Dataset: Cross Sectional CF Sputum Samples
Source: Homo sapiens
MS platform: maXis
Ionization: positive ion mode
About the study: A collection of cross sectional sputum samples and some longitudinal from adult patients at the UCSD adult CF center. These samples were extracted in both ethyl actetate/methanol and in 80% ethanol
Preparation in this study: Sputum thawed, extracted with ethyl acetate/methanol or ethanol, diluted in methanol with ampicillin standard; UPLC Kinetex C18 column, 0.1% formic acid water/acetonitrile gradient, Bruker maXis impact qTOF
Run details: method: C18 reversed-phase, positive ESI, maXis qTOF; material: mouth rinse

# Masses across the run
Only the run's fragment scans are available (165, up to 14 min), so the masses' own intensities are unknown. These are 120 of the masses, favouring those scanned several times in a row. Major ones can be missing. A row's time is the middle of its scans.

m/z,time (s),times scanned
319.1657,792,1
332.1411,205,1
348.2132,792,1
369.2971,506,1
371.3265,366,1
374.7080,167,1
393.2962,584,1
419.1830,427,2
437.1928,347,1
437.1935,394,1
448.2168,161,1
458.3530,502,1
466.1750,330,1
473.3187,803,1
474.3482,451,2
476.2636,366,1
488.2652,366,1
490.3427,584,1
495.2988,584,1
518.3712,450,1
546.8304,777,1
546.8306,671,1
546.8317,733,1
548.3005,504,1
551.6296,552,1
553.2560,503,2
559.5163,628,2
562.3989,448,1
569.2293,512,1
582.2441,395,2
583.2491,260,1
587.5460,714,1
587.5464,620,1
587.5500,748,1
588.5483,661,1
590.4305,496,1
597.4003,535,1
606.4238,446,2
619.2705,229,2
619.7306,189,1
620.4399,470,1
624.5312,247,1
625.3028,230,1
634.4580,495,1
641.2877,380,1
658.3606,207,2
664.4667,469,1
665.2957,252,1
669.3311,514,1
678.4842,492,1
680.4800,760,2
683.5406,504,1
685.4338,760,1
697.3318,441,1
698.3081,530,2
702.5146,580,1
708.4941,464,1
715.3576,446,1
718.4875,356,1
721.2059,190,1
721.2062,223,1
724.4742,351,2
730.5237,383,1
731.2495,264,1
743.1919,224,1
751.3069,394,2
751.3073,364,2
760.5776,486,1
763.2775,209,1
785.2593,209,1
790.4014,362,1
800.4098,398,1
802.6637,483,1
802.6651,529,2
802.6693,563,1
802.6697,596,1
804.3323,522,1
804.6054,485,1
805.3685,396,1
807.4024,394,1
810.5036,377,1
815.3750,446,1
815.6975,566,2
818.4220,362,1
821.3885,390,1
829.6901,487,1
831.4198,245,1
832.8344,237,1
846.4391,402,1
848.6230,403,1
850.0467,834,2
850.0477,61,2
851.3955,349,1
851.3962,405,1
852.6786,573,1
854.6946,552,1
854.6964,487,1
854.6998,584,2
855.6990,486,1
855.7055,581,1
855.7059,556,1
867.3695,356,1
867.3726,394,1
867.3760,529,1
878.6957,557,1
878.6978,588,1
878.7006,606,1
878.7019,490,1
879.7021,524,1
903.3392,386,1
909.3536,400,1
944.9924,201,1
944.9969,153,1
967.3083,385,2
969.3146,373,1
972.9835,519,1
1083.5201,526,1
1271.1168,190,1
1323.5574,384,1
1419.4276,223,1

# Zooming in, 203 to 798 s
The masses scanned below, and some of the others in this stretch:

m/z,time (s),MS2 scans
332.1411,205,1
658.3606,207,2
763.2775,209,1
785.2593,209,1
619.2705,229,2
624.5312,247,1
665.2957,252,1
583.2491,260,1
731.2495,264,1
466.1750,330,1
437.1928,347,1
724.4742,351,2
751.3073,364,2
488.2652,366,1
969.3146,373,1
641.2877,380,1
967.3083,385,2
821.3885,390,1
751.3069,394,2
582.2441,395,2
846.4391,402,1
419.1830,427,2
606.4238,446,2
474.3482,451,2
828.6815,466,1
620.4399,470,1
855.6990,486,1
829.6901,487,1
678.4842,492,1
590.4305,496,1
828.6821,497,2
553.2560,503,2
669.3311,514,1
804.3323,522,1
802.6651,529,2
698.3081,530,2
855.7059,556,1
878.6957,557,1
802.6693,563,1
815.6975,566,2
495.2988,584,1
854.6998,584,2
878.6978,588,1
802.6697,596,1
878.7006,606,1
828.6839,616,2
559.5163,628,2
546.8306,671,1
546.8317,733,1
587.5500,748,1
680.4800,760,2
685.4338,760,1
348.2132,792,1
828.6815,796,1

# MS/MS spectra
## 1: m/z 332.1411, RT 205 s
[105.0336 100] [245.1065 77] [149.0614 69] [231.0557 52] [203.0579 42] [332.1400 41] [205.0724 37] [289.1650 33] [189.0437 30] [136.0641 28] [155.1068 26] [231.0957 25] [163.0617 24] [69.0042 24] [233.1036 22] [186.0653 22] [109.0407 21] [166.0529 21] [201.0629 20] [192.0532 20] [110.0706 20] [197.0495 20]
Likely formula C17H18FN3O3 ([M+H]+, ion C17H19FN3O3+). Estimated probability 0.90. Class: Quinolines and derivatives.
Peak assignments:
- 110.0706 C5H8N3+
- 149.0614 C6H10FO3+
- 155.1068 C9H15O2+
- 163.0617 C9H9NO2+•
- 186.0653 C10H8N3O+
- 192.0532 C9H8N2O3+•
- 197.0495 C12H6FN2+
- 203.0579 C11H9NO3+•
- 205.0724 C11H11NO3+•
- 231.0557 C12H8FN2O2+
- 233.1036 C13H15NO3+•
- 245.1065 C17H13N2+
- 332.1400 precursor

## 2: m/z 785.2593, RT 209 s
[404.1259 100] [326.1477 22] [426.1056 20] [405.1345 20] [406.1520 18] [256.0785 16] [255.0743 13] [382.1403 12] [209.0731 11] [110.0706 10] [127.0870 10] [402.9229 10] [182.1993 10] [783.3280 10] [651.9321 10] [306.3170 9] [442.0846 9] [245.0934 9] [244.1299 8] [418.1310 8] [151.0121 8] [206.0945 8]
By mass alone: 127.0870 C6H11N2O+, 110.0706 C5H8N3+. No confident formula. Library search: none.

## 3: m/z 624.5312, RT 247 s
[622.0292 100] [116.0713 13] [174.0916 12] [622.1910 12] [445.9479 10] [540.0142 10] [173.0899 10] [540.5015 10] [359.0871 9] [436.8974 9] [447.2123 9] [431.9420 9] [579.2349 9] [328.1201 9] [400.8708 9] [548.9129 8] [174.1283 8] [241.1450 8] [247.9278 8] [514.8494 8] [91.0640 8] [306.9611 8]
By mass alone: 174.1283 C12H16N+, 116.0713 C5H10NO2+. No confident formula. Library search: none.

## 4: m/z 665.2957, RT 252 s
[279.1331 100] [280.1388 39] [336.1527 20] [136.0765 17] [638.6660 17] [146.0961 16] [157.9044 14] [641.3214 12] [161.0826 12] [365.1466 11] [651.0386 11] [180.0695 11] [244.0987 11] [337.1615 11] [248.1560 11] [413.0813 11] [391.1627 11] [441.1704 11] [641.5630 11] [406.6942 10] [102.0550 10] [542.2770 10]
By mass alone: 146.0961 C10H12N+, 136.0765 C8H10NO+, 102.0550 C4H8NO2+. Commonly read as 136.0765 (tyrosine immonium), though other structures fit. No confident formula. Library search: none.

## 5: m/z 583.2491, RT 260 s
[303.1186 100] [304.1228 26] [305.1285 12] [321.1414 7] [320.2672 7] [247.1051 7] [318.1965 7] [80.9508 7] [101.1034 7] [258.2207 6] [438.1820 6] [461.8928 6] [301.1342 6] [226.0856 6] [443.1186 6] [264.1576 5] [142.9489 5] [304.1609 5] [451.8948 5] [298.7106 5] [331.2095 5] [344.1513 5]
Tentative composition C30H40NaO10+. This scan alone may not settle the call. Estimated probability 0.73.

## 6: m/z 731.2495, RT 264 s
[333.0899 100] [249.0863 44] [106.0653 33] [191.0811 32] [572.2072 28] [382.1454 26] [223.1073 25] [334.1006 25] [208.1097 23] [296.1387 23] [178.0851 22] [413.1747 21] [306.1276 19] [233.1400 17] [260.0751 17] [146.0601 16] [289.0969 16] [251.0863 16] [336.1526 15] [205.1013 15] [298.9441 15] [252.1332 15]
By mass alone: 106.0653 C7H8N+. No confident formula. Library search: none.

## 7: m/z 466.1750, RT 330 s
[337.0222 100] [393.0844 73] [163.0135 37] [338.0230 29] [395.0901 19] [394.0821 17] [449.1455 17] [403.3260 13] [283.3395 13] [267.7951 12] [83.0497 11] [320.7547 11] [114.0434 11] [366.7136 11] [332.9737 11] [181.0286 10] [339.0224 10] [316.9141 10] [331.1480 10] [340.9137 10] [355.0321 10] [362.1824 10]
Ranked ion formulas (unconfirmed): C28H24N3O4+ 0.51. The first would be C28H23N3O4 as [M+H]+. Under C28H24N3O4+: peaks explained: 394.0821 C23H12N3O4+, 393.0844 C24H13N2O4+, 331.1480 C26H19+, 83.0497 C5H7O+. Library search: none.

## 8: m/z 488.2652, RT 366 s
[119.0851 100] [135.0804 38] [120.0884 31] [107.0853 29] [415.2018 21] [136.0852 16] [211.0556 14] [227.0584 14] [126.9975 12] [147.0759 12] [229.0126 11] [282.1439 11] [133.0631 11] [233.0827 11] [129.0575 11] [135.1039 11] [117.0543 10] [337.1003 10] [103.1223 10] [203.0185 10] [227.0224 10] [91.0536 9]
By mass alone: 147.0759 C5H11N2O3+, 119.0851 C9H11+, 117.0543 C5H9O3+, 107.0853 C8H11+, 103.1223 C5H15N2+, 91.0536 C7H7+. No confident formula. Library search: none.

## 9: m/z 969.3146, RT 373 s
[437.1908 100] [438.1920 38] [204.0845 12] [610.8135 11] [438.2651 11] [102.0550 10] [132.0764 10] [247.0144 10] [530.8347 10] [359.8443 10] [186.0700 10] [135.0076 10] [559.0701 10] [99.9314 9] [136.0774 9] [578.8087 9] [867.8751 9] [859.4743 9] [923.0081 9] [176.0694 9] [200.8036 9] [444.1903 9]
By mass alone: 102.0550 C4H8NO2+. No confident formula. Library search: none.

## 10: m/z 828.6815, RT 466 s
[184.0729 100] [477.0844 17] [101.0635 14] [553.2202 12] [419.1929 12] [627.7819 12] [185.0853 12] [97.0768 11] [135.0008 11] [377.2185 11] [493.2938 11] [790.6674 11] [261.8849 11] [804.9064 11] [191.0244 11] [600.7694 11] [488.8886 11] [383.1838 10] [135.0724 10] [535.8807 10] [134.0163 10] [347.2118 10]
Level 3: PC O-40:2 | C48H94NO7P | [M+H]+. Sum composition; the individual chains are not resolved.
Peak assignments:
- 184.0729 C5H15NO4P+
- 790.6674 C45H93NO7P+ loss of C3H2

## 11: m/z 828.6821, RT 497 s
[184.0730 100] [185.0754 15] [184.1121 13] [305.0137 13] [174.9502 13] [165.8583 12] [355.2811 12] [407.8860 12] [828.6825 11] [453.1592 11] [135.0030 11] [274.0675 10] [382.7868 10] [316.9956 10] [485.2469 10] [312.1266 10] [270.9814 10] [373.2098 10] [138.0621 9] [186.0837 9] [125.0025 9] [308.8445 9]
Level 3: PC O-40:2 | C48H94NO7P | [M+H]+. Only the total of carbons and double bonds is known.
Peak assignments:
- 184.0730 C5H15NO4P+
- 184.1121 C13H14N+

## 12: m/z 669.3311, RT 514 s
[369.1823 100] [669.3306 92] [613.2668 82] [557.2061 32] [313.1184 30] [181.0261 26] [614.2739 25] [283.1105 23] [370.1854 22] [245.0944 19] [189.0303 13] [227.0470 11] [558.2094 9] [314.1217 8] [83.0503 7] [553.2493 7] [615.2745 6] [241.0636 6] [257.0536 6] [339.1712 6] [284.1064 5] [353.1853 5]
Mass differences fit C4H8 to 613.2668. By mass alone: 83.0503 C5H7O+. Ranked ion formulas (unconfirmed): C41H46N2NaO5+ 0.14. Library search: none.

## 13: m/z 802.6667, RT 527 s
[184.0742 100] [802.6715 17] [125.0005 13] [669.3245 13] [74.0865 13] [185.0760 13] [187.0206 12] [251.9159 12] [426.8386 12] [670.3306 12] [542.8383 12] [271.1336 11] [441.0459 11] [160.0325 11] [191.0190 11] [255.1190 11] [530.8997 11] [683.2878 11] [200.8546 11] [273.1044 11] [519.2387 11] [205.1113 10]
ether phosphatidylcholine; PC O-38:1; C46H92NO7P; [M+H]+.
Peak assignments:
- 125.0005 C2H6O4P+
- 184.0742 C5H15NO4P+
- 271.1336 C17H19O3+
- 802.6715 precursor

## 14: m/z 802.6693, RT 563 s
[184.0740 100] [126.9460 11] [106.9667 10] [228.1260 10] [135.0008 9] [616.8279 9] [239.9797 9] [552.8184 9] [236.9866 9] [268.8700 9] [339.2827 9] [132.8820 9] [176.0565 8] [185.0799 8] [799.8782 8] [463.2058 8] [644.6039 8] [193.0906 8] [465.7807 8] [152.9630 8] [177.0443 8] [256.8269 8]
Level 3: PC O-38:1 | C46H92NO7P | [M+H]+.
Peak assignments:
- 184.0740 C5H15NO4P+

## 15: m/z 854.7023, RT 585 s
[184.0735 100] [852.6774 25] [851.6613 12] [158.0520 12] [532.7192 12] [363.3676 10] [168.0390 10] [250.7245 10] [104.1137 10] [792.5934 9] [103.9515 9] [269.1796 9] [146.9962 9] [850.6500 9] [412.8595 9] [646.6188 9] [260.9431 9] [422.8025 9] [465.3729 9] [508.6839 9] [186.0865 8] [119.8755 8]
ether phosphatidylcholine; PC O-42:3; C50H96NO7P; [M+H]+.
Peak assignments:
- 184.0735 C5H15NO4P+

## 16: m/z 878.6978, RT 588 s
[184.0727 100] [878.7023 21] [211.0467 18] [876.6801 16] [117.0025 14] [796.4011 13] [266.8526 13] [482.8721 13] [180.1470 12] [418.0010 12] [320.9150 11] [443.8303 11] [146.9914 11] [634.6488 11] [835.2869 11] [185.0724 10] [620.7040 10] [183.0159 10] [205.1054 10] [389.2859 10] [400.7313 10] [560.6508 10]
Level 3: PC O-44:5 | C52H96NO7P | [M+H]+.
Peak assignments:
- 184.0727 C5H15NO4P+
- 389.2859 C28H37O+
- 620.7040 C43H90N+
- 634.6488 C42H84NO2+
- 878.7023 precursor

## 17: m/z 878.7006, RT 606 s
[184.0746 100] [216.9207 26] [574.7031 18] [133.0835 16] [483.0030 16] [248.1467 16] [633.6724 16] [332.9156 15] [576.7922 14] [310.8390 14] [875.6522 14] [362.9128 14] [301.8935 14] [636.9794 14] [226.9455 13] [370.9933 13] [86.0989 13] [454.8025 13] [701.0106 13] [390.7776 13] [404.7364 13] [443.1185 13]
ether phosphatidylcholine; PC O-44:5; C52H96NO7P; [M+H]+. Only the total of carbons and double bonds is known.

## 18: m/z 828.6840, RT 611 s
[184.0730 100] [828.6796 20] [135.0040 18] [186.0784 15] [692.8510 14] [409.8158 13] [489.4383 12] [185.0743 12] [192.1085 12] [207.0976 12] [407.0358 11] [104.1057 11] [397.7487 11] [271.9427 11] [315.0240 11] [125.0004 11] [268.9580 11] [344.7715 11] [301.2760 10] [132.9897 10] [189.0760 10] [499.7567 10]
ether phosphatidylcholine; PC O-40:2; C48H94NO7P; [M+H]+.
Peak assignments:
- 125.0004 C2H6O4P+
- 184.0730 C5H15NO4P+
- 301.2760 C21H35N+•
- 828.6796 precursor

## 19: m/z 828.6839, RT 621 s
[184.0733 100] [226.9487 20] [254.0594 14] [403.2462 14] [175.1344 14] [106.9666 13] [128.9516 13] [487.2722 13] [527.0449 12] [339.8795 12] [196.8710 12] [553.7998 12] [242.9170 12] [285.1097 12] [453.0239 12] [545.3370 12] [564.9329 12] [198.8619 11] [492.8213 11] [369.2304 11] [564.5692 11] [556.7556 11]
Level 3: PC O-40:2 | C48H94NO7P | [M+H]+. Sum composition; the individual chains are not resolved.
Peak assignments:
- 175.1344 C12H17N+•
- 184.0733 C5H15NO4P+
- 285.1097 C10H22O7P+
- 564.5692 C37H74NO2+

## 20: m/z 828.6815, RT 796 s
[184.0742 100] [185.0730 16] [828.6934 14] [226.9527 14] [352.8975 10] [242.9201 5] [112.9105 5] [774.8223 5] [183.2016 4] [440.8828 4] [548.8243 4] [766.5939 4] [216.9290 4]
Level 3: PC O-40:2 | C48H94NO7P | [M+H]+.
Peak assignments:
- 184.0742 C5H15NO4P+
- 828.6934 precursor

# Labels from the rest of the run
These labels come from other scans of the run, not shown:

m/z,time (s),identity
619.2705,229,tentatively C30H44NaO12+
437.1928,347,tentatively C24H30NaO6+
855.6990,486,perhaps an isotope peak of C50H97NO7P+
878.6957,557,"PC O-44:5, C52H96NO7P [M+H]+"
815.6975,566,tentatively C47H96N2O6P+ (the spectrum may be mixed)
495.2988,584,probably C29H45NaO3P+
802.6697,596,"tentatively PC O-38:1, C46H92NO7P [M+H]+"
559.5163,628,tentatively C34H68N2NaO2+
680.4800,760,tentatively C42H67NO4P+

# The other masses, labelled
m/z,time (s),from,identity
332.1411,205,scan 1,probably C17H18FN3O3 [M+H]+
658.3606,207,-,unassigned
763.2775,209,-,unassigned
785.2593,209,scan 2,unassigned
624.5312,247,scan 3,unassigned
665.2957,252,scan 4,unassigned
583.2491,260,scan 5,tentatively C30H40NaO10+
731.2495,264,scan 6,unassigned
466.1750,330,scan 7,unassigned
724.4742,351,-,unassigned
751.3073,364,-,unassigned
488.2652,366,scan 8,unassigned
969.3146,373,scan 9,unassigned
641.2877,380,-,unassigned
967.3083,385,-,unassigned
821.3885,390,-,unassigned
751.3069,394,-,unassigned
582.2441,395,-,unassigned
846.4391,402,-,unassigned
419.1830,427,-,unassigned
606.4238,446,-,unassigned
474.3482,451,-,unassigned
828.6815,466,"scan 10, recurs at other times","PC O-40:2, C48H94NO7P [M+H]+ (perhaps background, or a peak's tail)"
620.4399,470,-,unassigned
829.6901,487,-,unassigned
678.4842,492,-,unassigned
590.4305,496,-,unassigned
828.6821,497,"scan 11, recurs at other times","PC O-40:2, C48H94NO7P [M+H]+ (perhaps background, or a peak's tail)"
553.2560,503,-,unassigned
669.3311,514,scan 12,unassigned
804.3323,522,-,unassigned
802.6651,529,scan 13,"PC O-38:1, C46H92NO7P [M+H]+"
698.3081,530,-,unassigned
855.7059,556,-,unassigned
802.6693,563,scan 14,"PC O-38:1, C46H92NO7P [M+H]+"
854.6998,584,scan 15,"PC O-42:3, C50H96NO7P [M+H]+"
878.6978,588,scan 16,"PC O-44:5, C52H96NO7P [M+H]+"
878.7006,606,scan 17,"PC O-44:5, C52H96NO7P [M+H]+"
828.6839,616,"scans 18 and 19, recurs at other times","PC O-40:2, C48H94NO7P [M+H]+ (perhaps background, or a peak's tail)"
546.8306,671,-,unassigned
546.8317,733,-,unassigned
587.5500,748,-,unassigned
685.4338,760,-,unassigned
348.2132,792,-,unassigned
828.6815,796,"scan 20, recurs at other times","PC O-40:2, C48H94NO7P [M+H]+ (perhaps background, or a peak's tail)"